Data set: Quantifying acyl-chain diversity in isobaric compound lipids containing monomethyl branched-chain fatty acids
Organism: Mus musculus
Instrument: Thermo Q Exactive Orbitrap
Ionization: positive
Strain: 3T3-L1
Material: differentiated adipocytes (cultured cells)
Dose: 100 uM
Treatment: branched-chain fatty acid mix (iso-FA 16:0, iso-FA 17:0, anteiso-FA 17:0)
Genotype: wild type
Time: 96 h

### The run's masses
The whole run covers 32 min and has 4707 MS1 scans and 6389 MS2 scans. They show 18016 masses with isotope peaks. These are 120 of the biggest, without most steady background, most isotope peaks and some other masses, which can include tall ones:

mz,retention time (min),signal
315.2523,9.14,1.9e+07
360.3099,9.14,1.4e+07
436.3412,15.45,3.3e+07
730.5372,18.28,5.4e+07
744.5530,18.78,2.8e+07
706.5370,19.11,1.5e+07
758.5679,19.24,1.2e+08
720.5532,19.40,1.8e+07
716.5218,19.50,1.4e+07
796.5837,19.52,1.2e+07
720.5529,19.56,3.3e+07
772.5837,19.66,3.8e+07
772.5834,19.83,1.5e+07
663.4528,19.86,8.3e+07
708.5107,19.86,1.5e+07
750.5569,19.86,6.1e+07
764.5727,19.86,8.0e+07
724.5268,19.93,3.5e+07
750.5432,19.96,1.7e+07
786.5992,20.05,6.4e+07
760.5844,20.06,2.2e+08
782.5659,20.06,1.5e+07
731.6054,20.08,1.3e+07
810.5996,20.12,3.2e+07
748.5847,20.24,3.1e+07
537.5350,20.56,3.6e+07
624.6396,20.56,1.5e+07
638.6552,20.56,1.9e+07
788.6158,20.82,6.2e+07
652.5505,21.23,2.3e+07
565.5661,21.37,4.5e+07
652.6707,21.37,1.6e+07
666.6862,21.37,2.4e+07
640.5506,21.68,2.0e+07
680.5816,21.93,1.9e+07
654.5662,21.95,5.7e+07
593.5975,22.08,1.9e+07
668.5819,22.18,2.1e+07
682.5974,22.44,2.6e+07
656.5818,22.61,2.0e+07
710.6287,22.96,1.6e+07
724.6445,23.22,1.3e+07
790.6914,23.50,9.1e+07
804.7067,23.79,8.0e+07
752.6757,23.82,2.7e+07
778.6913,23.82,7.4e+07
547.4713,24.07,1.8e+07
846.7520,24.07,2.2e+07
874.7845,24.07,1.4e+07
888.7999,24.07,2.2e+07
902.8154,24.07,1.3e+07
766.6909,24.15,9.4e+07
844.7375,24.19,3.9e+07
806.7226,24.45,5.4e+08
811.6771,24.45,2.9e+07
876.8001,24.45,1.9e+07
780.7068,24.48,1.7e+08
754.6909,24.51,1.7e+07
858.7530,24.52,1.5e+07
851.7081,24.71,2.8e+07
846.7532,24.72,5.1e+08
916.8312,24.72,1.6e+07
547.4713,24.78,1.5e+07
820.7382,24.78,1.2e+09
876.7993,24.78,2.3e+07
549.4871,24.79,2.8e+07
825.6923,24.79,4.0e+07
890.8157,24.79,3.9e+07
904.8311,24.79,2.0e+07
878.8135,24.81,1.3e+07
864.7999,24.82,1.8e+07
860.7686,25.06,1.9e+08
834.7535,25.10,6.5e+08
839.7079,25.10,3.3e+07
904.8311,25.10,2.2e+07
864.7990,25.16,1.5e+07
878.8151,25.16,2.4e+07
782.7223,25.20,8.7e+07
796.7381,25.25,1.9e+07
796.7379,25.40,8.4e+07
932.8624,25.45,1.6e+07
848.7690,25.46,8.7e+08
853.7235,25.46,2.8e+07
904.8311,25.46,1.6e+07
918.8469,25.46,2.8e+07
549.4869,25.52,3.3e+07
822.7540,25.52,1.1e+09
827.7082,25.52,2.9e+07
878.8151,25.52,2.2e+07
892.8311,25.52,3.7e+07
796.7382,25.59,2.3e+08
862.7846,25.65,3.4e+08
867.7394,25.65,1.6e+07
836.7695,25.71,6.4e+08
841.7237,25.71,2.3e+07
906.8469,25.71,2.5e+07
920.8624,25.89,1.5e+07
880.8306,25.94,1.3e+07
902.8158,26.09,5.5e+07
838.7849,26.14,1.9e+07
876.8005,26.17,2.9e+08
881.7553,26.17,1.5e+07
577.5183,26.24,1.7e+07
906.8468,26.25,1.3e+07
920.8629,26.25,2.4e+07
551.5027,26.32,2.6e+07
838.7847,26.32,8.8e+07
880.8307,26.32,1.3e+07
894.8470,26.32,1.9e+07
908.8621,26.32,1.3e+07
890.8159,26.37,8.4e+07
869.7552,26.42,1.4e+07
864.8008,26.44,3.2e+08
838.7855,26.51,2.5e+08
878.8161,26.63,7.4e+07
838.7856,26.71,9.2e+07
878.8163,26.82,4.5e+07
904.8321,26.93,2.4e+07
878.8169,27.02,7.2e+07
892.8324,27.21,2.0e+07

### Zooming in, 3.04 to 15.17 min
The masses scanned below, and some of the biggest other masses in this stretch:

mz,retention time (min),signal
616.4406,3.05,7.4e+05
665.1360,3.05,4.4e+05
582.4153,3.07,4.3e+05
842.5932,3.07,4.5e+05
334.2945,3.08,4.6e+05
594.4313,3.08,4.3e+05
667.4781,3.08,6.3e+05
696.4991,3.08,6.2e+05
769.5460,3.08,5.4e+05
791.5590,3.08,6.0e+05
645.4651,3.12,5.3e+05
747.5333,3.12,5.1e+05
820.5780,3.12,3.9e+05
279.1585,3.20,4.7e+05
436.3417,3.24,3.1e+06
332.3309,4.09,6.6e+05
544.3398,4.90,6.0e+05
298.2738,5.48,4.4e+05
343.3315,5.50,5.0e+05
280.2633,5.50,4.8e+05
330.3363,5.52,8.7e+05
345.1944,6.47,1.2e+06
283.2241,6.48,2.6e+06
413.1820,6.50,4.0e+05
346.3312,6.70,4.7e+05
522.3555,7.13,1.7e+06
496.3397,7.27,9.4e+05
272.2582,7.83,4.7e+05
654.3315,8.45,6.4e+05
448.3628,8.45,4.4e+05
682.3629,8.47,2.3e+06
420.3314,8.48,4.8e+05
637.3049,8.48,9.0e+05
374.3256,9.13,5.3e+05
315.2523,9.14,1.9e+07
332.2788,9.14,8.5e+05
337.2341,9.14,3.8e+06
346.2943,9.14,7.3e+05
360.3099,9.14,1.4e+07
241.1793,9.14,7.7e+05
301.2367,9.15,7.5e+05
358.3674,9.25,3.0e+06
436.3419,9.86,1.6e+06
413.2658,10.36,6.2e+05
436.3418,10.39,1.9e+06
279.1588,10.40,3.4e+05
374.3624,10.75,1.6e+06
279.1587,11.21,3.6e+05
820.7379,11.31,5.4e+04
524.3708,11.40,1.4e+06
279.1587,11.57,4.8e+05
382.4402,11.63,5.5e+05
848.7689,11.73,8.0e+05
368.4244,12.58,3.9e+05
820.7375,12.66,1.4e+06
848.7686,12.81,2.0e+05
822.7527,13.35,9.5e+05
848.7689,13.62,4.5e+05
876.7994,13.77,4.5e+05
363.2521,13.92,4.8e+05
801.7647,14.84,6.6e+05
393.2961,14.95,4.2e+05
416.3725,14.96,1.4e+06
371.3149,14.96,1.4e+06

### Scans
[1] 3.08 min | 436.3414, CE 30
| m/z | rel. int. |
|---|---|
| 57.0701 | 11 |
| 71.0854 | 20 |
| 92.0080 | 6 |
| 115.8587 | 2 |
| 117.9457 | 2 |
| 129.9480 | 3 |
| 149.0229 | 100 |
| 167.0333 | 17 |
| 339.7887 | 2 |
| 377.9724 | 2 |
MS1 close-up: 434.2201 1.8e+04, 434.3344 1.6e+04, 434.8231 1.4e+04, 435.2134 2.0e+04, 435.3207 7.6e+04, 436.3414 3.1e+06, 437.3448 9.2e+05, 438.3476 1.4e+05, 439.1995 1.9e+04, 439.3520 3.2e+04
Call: Ion C26H46NO4+, likely [M+NH4]+ of C26H42O4; structure open. Confidence 0.92.
Annotated peaks:
  57.0701: C4H9+
  71.0854: C5H11+
  149.0229: C8H5O3+
  167.0333: C8H7O4+
Possible structures for C26H42O4 [M+NH4]+ (probability):
  Dinonyl phthalate, CCCCCCCCCOC(=O)c1ccccc1C(=O)OCCCCCCCCC, p=0.11
  Octyl decyl phthalate, CCCCCCCCCCOC(=O)c1ccccc1C(=O)OCCCCCCCC, p=0.05
  1-O-heptyl 2-O-undecyl benzene-1,2-dicarboxylate, CCCCCCCCCCCOC(=O)c1ccccc1C(=O)OCCCCCCC, p=0.04
  bis(2-ethylheptyl) benzene-1,2-dicarboxylate, CCCCCC(CC)COC(=O)c1ccccc1C(=O)OCC(CC)CCCCC, p=0.03
  other, p=0.77

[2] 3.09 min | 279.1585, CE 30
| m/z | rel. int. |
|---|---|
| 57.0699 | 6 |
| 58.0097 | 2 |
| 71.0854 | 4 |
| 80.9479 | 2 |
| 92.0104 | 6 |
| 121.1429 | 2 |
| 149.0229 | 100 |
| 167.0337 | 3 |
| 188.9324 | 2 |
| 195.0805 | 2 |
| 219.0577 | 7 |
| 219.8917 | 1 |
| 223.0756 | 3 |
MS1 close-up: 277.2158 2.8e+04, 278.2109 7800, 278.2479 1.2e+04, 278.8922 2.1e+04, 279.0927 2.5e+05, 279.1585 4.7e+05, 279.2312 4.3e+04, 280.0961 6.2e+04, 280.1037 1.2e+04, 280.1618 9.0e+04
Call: [M+H]+ of C16H22O4; probably Dibutyl phthalate, CCCCOC(=O)c1ccccc1C(=O)OCCCC or a near isomer. Confidence 0.80. Likely class: Benzene and substituted derivatives.
Annotated peaks:
  57.0699: C4H9+
  71.0854: C5H11+
  149.0229: C8H5O3+ (C8H18O lost)

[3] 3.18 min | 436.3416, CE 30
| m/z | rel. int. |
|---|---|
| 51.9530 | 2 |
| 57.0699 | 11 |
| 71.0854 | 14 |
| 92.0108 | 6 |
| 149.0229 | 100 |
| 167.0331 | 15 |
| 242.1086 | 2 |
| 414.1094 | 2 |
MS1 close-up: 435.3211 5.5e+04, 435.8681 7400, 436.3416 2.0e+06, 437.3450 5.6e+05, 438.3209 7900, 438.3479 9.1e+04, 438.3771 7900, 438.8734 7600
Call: Ion C26H46NO4+, likely [M+NH4]+ of C26H42O4; structure open. Confidence 0.92.
Annotated peaks:
  57.0699: C4H9+
  71.0854: C5H11+
  149.0229: C8H5O3+
  167.0331: C8H7O4+
Possible structures for C26H42O4 [M+NH4]+ (probability):
  Dinonyl phthalate, CCCCCCCCCOC(=O)c1ccccc1C(=O)OCCCCCCCCC, p=0.11
  Octyl decyl phthalate, CCCCCCCCCCOC(=O)c1ccccc1C(=O)OCCCCCCCC, p=0.05
  1-O-heptyl 2-O-undecyl benzene-1,2-dicarboxylate, CCCCCCCCCCCOC(=O)c1ccccc1C(=O)OCCCCCCC, p=0.04
  bis(2-ethylheptyl) benzene-1,2-dicarboxylate, CCCCCC(CC)COC(=O)c1ccccc1C(=O)OCC(CC)CCCCC, p=0.03
  other, p=0.77

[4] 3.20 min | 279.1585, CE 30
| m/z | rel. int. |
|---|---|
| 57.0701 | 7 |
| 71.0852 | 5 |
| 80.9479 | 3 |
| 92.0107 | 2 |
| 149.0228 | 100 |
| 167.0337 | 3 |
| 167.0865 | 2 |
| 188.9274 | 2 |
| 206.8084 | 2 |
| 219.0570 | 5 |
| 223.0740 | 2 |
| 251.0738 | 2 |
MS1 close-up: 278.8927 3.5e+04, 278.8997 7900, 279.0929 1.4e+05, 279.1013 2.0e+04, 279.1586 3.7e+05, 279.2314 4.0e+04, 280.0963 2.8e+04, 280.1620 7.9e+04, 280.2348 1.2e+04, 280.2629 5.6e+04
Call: [M+H]+ of C16H22O4; best candidate, uncertain: MEHP, CCCCC(CC)COC(=O)c1ccccc1C(=O)O. Confidence 0.65.
Annotated peaks:
  57.0701: C4H9+
  71.0852: C5H11+
  149.0228: C8H5O3+ (C8H18O lost)
Possible structures for C16H22O4 [M+H]+ (probability):
  MEHP, CCCCC(CC)COC(=O)c1ccccc1C(=O)O, p=0.65
  Octyl hydrogen phthalate, CCCCCCCCOC(=O)c1ccccc1C(=O)O, p=0.04
  other, p=0.31

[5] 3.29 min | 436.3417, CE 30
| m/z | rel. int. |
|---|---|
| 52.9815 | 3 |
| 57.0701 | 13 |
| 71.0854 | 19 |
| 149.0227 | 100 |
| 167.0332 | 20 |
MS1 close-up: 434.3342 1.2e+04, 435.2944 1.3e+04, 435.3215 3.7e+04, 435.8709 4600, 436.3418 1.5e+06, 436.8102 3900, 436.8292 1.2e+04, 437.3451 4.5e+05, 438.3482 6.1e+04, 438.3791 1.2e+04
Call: Ion C26H46NO4+, likely [M+NH4]+ of C26H42O4; structure open. Confidence 0.93. Likely class: Benzene and substituted derivatives.
Annotated peaks:
  57.0701: C4H9+
  71.0854: C5H11+
  149.0227: C8H5O3+
  167.0332: C8H7O4+
Possible structures for C26H42O4 [M+NH4]+ (probability):
  Dinonyl phthalate, CCCCCCCCCOC(=O)c1ccccc1C(=O)OCCCCCCCCC, p=0.11
  Octyl decyl phthalate, CCCCCCCCCCOC(=O)c1ccccc1C(=O)OCCCCCCCC, p=0.05
  1-O-heptyl 2-O-undecyl benzene-1,2-dicarboxylate, CCCCCCCCCCCOC(=O)c1ccccc1C(=O)OCCCCCCC, p=0.04
  bis(2-ethylheptyl) benzene-1,2-dicarboxylate, CCCCCC(CC)COC(=O)c1ccccc1C(=O)OCC(CC)CCCCC, p=0.03
  other, p=0.77

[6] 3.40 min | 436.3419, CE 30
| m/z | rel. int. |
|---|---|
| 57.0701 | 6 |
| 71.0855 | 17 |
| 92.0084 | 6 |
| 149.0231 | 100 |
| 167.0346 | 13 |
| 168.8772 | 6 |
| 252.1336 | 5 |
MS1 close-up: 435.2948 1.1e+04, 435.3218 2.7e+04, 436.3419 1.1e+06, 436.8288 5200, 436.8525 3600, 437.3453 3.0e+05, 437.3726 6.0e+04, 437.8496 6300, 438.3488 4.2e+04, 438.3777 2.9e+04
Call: Ion C26H46NO4+, likely [M+NH4]+ of C26H42O4; structure open. Confidence 0.92. Likely class: Benzene and substituted derivatives.
Annotated peaks:
  57.0701: C4H9+
  71.0855: C5H11+
  149.0231: C8H5O3+
Possible structures for C26H42O4 [M+NH4]+ (probability):
  Dinonyl phthalate, CCCCCCCCCOC(=O)c1ccccc1C(=O)OCCCCCCCCC, p=0.11
  Octyl decyl phthalate, CCCCCCCCCCOC(=O)c1ccccc1C(=O)OCCCCCCCC, p=0.05
  1-O-heptyl 2-O-undecyl benzene-1,2-dicarboxylate, CCCCCCCCCCCOC(=O)c1ccccc1C(=O)OCCCCCCC, p=0.04
  bis(2-ethylheptyl) benzene-1,2-dicarboxylate, CCCCCC(CC)COC(=O)c1ccccc1C(=O)OCC(CC)CCCCC, p=0.03
  other, p=0.77

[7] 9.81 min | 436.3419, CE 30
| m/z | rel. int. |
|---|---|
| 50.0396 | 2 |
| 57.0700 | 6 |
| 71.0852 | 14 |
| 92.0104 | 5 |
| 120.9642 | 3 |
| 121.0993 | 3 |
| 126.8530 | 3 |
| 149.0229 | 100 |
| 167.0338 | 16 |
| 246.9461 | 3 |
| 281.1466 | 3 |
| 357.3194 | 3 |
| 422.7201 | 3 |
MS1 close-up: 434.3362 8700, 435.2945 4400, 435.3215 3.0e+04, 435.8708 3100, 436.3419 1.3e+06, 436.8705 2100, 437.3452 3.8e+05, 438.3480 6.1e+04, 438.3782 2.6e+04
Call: Ion C26H46NO4+, likely [M+NH4]+ of C26H42O4; structure open. Confidence 0.92. Likely class: Benzene and substituted derivatives.
Annotated peaks:
  57.0700: C4H9+
  71.0852: C5H11+
  149.0229: C8H5O3+
  167.0338: C8H7O4+
Possible structures for C26H42O4 [M+NH4]+ (probability):
  Dinonyl phthalate, CCCCCCCCCOC(=O)c1ccccc1C(=O)OCCCCCCCCC, p=0.11
  Octyl decyl phthalate, CCCCCCCCCCOC(=O)c1ccccc1C(=O)OCCCCCCCC, p=0.05
  1-O-heptyl 2-O-undecyl benzene-1,2-dicarboxylate, CCCCCCCCCCCOC(=O)c1ccccc1C(=O)OCCCCCCC, p=0.04
  bis(2-ethylheptyl) benzene-1,2-dicarboxylate, CCCCCC(CC)COC(=O)c1ccccc1C(=O)OCC(CC)CCCCC, p=0.03
  other, p=0.77

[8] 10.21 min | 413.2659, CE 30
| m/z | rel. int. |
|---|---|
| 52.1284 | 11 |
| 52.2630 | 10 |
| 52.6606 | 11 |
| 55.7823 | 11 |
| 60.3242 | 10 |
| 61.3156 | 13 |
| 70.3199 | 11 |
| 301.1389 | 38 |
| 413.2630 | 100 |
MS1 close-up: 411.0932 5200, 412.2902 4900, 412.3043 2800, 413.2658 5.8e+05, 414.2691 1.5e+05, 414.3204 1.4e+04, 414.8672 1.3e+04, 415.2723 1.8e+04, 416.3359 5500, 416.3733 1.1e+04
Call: Composition C24H38NaO4+; not identified further. This scan alone may not settle the call.

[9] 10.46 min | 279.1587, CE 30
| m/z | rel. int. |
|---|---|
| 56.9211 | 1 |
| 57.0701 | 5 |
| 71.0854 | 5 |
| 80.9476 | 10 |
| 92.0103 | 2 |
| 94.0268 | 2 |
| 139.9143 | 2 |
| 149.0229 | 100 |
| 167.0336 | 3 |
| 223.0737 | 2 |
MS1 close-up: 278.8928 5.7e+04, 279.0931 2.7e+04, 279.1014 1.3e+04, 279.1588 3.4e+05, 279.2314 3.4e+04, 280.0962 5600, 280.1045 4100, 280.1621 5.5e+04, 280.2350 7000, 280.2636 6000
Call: [M+H]+ of C16H22O4; best candidate, uncertain: MEHP, CCCCC(CC)COC(=O)c1ccccc1C(=O)O. Confidence 0.65. Likely class: Benzene and substituted derivatives.
Annotated peaks:
  57.0701: C4H9+
  71.0854: C5H11+
  149.0229: C8H5O3+ (C8H18O lost)
Possible structures for C16H22O4 [M+H]+ (probability):
  MEHP, CCCCC(CC)COC(=O)c1ccccc1C(=O)O, p=0.65
  Octyl hydrogen phthalate, CCCCCCCCOC(=O)c1ccccc1C(=O)O, p=0.04
  other, p=0.31

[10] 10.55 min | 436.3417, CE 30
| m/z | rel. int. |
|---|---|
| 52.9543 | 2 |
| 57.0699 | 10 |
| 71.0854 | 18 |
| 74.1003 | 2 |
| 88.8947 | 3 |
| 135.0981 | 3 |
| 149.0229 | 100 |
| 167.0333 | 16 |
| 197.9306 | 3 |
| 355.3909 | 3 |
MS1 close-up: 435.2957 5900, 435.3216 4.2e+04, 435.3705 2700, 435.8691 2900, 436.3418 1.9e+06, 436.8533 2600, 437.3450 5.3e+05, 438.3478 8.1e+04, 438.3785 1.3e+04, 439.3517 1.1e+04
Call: Ion C26H46NO4+, likely [M+NH4]+ of C26H42O4; structure open. Confidence 0.92.
Annotated peaks:
  57.0699: C4H9+
  71.0854: C5H11+
  149.0229: C8H5O3+
  167.0333: C8H7O4+
Possible structures for C26H42O4 [M+NH4]+ (probability):
  Dinonyl phthalate, CCCCCCCCCOC(=O)c1ccccc1C(=O)OCCCCCCCCC, p=0.11
  Octyl decyl phthalate, CCCCCCCCCCOC(=O)c1ccccc1C(=O)OCCCCCCCC, p=0.05
  1-O-heptyl 2-O-undecyl benzene-1,2-dicarboxylate, CCCCCCCCCCCOC(=O)c1ccccc1C(=O)OCCCCCCC, p=0.04
  bis(2-ethylheptyl) benzene-1,2-dicarboxylate, CCCCCC(CC)COC(=O)c1ccccc1C(=O)OCC(CC)CCCCC, p=0.03
  other, p=0.77

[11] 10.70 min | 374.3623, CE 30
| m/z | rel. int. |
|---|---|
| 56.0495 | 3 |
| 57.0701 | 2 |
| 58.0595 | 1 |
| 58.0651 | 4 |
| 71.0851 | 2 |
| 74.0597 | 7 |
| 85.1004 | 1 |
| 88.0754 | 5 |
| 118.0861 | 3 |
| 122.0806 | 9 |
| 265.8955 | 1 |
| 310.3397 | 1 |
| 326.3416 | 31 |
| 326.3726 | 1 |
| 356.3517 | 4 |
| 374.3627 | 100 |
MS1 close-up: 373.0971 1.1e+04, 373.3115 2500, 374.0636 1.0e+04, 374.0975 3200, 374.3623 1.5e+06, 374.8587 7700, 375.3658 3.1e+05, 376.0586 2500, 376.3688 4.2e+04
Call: [M+H]+ of C22H47NO3; a weak lead is N,N-bis(2-hydroxyethyl)octadecan-1-amine oxide, CCCCCCCCCCCCCCCCCC[N+]([O-])(CCO)CCO or something close to it. Confidence 0.60.
Annotated peaks:
  56.0495: C3H6N+
  57.0701: C4H9+
  58.0651: C3H8N+
  71.0851: C5H11+
  74.0597: C3H8NO+
  85.1004: C6H13+
  88.0754: C4H10NO+
  118.0861: C5H12NO2+
  122.0806: C4H12NO3+
  326.3416: C21H44NO+ (CH4O2 lost)
  356.3517: C22H46NO2+ (H2O lost)
  374.3627: C22H48NO3+ precursor

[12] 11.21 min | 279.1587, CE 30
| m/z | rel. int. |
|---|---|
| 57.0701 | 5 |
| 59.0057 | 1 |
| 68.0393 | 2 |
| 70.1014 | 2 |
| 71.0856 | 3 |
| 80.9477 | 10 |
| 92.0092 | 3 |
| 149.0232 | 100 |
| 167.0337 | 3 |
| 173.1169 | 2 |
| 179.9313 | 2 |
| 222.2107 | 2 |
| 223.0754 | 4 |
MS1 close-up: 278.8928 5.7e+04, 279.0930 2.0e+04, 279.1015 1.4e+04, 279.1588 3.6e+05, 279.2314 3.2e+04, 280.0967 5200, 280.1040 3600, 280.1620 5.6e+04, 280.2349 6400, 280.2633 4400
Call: Ion C16H23O4+, likely [M+H]+ of C16H22O4; structure open. Confidence 0.97.
Annotated peaks:
  57.0701: C4H9+
  149.0232: C8H5O3+ (C8H18O lost)

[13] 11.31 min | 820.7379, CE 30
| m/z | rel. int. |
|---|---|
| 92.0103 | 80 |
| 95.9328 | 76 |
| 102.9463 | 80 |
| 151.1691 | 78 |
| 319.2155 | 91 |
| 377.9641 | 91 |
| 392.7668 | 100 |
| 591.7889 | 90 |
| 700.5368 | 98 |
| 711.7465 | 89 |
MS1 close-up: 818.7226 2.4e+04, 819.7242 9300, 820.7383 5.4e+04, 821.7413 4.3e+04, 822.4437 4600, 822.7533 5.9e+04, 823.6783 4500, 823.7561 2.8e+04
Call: Best ion formula, uncertain: C51H98NO6+. This scan alone may not settle the call. Much of the strong signal is not assigned to this ion.

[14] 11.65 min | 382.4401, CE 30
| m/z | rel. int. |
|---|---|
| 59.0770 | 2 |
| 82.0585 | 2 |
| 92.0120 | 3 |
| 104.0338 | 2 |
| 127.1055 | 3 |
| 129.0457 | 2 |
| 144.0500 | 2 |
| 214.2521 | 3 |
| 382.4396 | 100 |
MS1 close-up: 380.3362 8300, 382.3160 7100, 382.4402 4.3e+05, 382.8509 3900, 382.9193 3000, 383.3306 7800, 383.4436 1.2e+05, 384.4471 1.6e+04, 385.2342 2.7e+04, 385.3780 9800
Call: Best ion formula, uncertain: C26H56N+.

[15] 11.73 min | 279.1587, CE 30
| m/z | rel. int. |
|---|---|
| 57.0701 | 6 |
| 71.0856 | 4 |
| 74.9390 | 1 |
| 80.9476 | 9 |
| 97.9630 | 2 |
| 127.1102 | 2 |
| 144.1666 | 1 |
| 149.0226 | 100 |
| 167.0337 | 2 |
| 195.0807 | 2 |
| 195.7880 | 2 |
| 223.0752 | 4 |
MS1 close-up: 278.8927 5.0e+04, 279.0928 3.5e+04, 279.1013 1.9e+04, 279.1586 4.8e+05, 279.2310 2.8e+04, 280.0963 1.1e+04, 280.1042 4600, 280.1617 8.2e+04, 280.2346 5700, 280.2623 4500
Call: [M+H]+ of C16H22O4; best candidate, uncertain: MEHP, CCCCC(CC)COC(=O)c1ccccc1C(=O)O. Confidence 0.65.
Annotated peaks:
  57.0701: C4H9+
  71.0856: C5H11+
  149.0226: C8H5O3+ (C8H18O lost)
Possible structures for C16H22O4 [M+H]+ (probability):
  MEHP, CCCCC(CC)COC(=O)c1ccccc1C(=O)O, p=0.65
  Octyl hydrogen phthalate, CCCCCCCCOC(=O)c1ccccc1C(=O)O, p=0.04
  other, p=0.31

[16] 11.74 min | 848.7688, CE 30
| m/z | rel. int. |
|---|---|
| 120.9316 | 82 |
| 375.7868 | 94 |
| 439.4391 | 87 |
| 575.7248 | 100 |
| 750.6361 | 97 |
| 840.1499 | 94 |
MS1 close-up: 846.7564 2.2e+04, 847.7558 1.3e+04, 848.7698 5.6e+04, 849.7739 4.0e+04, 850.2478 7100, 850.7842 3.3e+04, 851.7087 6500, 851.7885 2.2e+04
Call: Best ion formula, uncertain: C53H102NO6+. Much of the strong signal is not assigned to this ion.

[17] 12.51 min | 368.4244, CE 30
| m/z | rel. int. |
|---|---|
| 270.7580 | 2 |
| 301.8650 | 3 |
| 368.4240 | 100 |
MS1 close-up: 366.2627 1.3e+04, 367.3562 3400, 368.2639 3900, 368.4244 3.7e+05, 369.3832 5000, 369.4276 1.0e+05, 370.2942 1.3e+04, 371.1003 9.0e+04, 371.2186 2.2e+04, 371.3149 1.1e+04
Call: Best ion formula, uncertain: C25H54N+. This scan alone may not settle the call.

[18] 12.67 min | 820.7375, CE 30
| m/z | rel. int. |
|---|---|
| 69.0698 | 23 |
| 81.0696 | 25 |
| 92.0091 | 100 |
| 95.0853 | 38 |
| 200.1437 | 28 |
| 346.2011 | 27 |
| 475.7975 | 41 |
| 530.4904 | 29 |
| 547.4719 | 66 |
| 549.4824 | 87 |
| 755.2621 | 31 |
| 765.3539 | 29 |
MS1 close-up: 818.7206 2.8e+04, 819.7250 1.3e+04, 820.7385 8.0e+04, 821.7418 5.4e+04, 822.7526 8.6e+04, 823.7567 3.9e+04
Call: Best ion formula, uncertain: C51H98NO6+.

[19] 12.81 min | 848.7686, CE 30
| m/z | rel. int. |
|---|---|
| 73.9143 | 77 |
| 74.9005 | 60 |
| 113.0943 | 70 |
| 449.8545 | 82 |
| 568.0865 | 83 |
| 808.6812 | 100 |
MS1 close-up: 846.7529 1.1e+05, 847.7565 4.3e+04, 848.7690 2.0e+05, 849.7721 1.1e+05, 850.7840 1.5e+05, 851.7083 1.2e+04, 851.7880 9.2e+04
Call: Best ion formula, uncertain: C53H102NO6+. Much of the strong signal is not assigned to this ion.

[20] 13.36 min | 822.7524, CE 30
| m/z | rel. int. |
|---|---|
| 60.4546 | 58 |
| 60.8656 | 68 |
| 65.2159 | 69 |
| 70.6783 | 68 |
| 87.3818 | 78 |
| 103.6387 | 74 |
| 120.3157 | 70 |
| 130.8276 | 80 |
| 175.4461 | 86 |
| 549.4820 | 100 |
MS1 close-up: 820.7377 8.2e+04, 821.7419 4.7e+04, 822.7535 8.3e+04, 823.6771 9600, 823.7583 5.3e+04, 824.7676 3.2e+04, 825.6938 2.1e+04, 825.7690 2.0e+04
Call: Best ion formula, uncertain: C51H100NO6+. This scan alone may not settle the call. Much of the strong signal is not assigned to this ion.

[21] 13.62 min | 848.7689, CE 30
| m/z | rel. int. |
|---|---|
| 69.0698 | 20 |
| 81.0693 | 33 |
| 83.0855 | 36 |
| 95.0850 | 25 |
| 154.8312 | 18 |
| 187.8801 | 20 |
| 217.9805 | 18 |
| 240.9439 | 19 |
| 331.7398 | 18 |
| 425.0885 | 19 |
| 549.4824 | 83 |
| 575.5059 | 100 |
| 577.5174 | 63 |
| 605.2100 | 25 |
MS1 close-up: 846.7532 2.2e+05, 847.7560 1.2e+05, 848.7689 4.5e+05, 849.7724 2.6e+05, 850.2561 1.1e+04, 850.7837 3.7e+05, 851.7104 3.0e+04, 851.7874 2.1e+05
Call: Composition C53H102NO6+; not identified further.

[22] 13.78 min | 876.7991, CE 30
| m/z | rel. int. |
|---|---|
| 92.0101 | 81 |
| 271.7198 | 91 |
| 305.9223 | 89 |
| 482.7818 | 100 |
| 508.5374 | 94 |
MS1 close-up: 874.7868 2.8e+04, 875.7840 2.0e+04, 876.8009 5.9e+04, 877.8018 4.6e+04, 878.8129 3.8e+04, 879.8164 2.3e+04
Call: Best ion formula, uncertain: C55H106NO6+. This scan alone may not settle the call. Much of the strong signal is not assigned to this ion.

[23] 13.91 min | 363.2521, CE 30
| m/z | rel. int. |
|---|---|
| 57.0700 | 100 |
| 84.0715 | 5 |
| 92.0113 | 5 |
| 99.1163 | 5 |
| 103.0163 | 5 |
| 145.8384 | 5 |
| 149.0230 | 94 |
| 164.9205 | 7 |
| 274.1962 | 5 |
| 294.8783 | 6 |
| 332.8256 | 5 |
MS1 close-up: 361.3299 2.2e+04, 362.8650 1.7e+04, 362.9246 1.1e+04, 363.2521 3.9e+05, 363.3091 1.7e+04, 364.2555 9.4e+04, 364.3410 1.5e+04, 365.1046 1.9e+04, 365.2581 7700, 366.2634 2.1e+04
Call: [M+H]+ of C22H34O4; a weak lead is Diheptyl phthalate, CCCCCCCOC(=O)c1ccccc1C(=O)OCCCCCCC or something close to it. Confidence 0.64.
Annotated peaks:
  57.0700: C4H9+
  99.1163: C7H15+
  149.0230: C8H5O3+

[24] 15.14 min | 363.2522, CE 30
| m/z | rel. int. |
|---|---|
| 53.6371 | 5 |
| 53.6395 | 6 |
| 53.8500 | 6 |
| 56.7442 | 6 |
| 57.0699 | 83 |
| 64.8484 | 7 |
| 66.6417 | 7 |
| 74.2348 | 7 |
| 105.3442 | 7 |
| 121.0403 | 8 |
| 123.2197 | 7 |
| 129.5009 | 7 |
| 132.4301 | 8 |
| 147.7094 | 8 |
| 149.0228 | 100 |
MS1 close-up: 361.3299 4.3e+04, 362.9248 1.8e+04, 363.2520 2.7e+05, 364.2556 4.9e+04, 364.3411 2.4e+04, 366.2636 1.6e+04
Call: [M+H]+ of C22H34O4; a weak lead is Diheptyl phthalate, CCCCCCCOC(=O)c1ccccc1C(=O)OCCCCCCC or something close to it. Confidence 0.63. Likely class: Benzene and substituted derivatives.
Annotated peaks:
  57.0699: C4H9+
  149.0228: C8H5O3+
Possible structures for C22H34O4 [M+H]+ (probability):
  Diheptyl phthalate, CCCCCCCOC(=O)c1ccccc1C(=O)OCCCCCCC, p=0.36
  Diisoheptyl phthalate, CC(C)CCCCOC(=O)c1ccccc1C(=O)OCCCCC(C)C, p=0.14
  other, p=0.50

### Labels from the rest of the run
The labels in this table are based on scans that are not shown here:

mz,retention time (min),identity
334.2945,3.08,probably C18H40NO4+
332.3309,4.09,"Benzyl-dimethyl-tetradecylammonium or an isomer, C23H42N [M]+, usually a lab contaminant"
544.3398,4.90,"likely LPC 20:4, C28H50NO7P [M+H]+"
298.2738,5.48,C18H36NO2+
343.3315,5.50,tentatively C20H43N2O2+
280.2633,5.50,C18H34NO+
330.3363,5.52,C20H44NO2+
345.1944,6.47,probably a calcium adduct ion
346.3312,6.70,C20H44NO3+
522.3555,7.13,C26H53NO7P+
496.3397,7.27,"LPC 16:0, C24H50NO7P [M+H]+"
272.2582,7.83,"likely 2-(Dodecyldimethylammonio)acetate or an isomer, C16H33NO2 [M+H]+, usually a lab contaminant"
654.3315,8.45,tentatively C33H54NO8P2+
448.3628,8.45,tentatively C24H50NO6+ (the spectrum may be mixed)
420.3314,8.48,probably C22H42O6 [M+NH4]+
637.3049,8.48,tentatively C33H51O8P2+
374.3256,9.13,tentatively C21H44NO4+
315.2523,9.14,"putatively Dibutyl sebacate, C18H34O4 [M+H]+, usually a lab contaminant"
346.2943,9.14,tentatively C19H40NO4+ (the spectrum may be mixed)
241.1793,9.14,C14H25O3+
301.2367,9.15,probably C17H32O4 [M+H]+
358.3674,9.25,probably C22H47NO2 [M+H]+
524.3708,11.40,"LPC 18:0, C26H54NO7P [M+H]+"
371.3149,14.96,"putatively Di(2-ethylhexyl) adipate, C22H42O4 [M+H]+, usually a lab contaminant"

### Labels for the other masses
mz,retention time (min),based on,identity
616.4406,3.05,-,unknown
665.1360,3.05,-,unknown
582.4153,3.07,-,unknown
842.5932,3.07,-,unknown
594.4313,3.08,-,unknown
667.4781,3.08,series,"probably a PEG-type polymer or detergent, in a series 44.026 Da apart in neutral mass"
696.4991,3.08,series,"probably a PEG-type polymer or detergent, in a series 44.026 Da apart in neutral mass"
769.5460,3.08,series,"probably a PEG-type polymer or detergent, in a series 44.026 Da apart in neutral mass"
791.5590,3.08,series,"probably a PEG-type polymer or detergent, in a series 44.026 Da apart in neutral mass"
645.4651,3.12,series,"probably a PEG-type polymer or detergent, in a series 44.026 Da apart in neutral mass"
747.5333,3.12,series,"probably a PEG-type polymer or detergent, in a series 44.026 Da apart in neutral mass"
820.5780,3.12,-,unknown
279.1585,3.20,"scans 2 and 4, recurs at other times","likely Dibutyl phthalate or an isomer, C16H22O4 [M+H]+, usually a lab contaminant (perhaps background, or a peak's tail)"
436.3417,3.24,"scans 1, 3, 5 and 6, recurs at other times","probably C26H42O4 [M+NH4]+ (perhaps background, or a peak's tail)"
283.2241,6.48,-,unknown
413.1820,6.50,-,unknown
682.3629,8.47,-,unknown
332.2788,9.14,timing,"probably [M+NH4]+ of the molecule that gives 315.2523 (putatively Dibutyl sebacate), usually a lab contaminant"
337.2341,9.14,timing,"probably [M+Na]+ of the molecule that gives 315.2523 (putatively Dibutyl sebacate), usually a lab contaminant"
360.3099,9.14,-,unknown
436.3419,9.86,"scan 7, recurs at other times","probably C26H42O4 [M+NH4]+ (perhaps background, or a peak's tail)"
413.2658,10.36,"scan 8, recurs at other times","probably C24H38NaO4+ (perhaps background, or a peak's tail)"
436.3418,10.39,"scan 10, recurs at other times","probably C26H42O4 [M+NH4]+ (perhaps background, or a peak's tail)"
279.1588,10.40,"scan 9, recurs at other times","tentatively MEHP, C16H22O4 [M+H]+, usually a lab contaminant (perhaps background, or a peak's tail)"
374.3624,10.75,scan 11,"tentatively N,N-bis(2-hydroxyethyl)octadecan-1-amine oxide or an isomer, C22H47NO3 [M+H]+, usually a lab contaminant"
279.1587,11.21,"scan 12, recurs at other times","probably C16H22O4 [M+H]+ (perhaps background, or a peak's tail)"
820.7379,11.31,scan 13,tentatively C51H98NO6+ (the spectrum may be mixed)
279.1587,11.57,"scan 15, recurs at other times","tentatively MEHP, C16H22O4 [M+H]+, usually a lab contaminant (perhaps background, or a peak's tail)"
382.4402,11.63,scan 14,tentatively C26H56N+
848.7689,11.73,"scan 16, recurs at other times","tentatively C53H102NO6+ (the spectrum may be mixed) (perhaps background, or a peak's tail)"
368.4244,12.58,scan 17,tentatively C25H54N+
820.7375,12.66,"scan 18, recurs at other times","tentatively C51H98NO6+ (perhaps background, or a peak's tail)"
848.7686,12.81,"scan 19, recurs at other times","tentatively C53H102NO6+ (the spectrum may be mixed) (perhaps background, or a peak's tail)"
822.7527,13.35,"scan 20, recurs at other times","tentatively C51H100NO6+ (the spectrum may be mixed) (perhaps background, or a peak's tail)"
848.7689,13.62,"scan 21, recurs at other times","probably C53H102NO6+ (perhaps background, or a peak's tail)"
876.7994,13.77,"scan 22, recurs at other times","tentatively C55H106NO6+ (the spectrum may be mixed) (perhaps background, or a peak's tail)"
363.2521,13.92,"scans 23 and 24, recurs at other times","tentatively Diheptyl phthalate or an isomer, C22H34O4 [M+H]+, usually a lab contaminant (perhaps background, or a peak's tail)"
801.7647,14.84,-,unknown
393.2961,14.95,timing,"probably [M+Na]+ of the molecule that gives 371.3149 (putatively Di(2-ethylhexyl) adipate), usually a lab contaminant"
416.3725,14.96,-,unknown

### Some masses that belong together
- At 9.14 min, 3 masses probably come from one molecule, putatively Dibutyl sebacate (C18H34O4), usually a lab contaminant: 315.2523 [M+H]+, 337.2341 [M+Na]+ and 332.2788 [M+NH4]+.
- At 14.96 min, 2 masses probably come from one molecule, putatively Di(2-ethylhexyl) adipate (C22H42O4), usually a lab contaminant: 371.3149 [M+H]+ and 393.2961 [M+Na]+.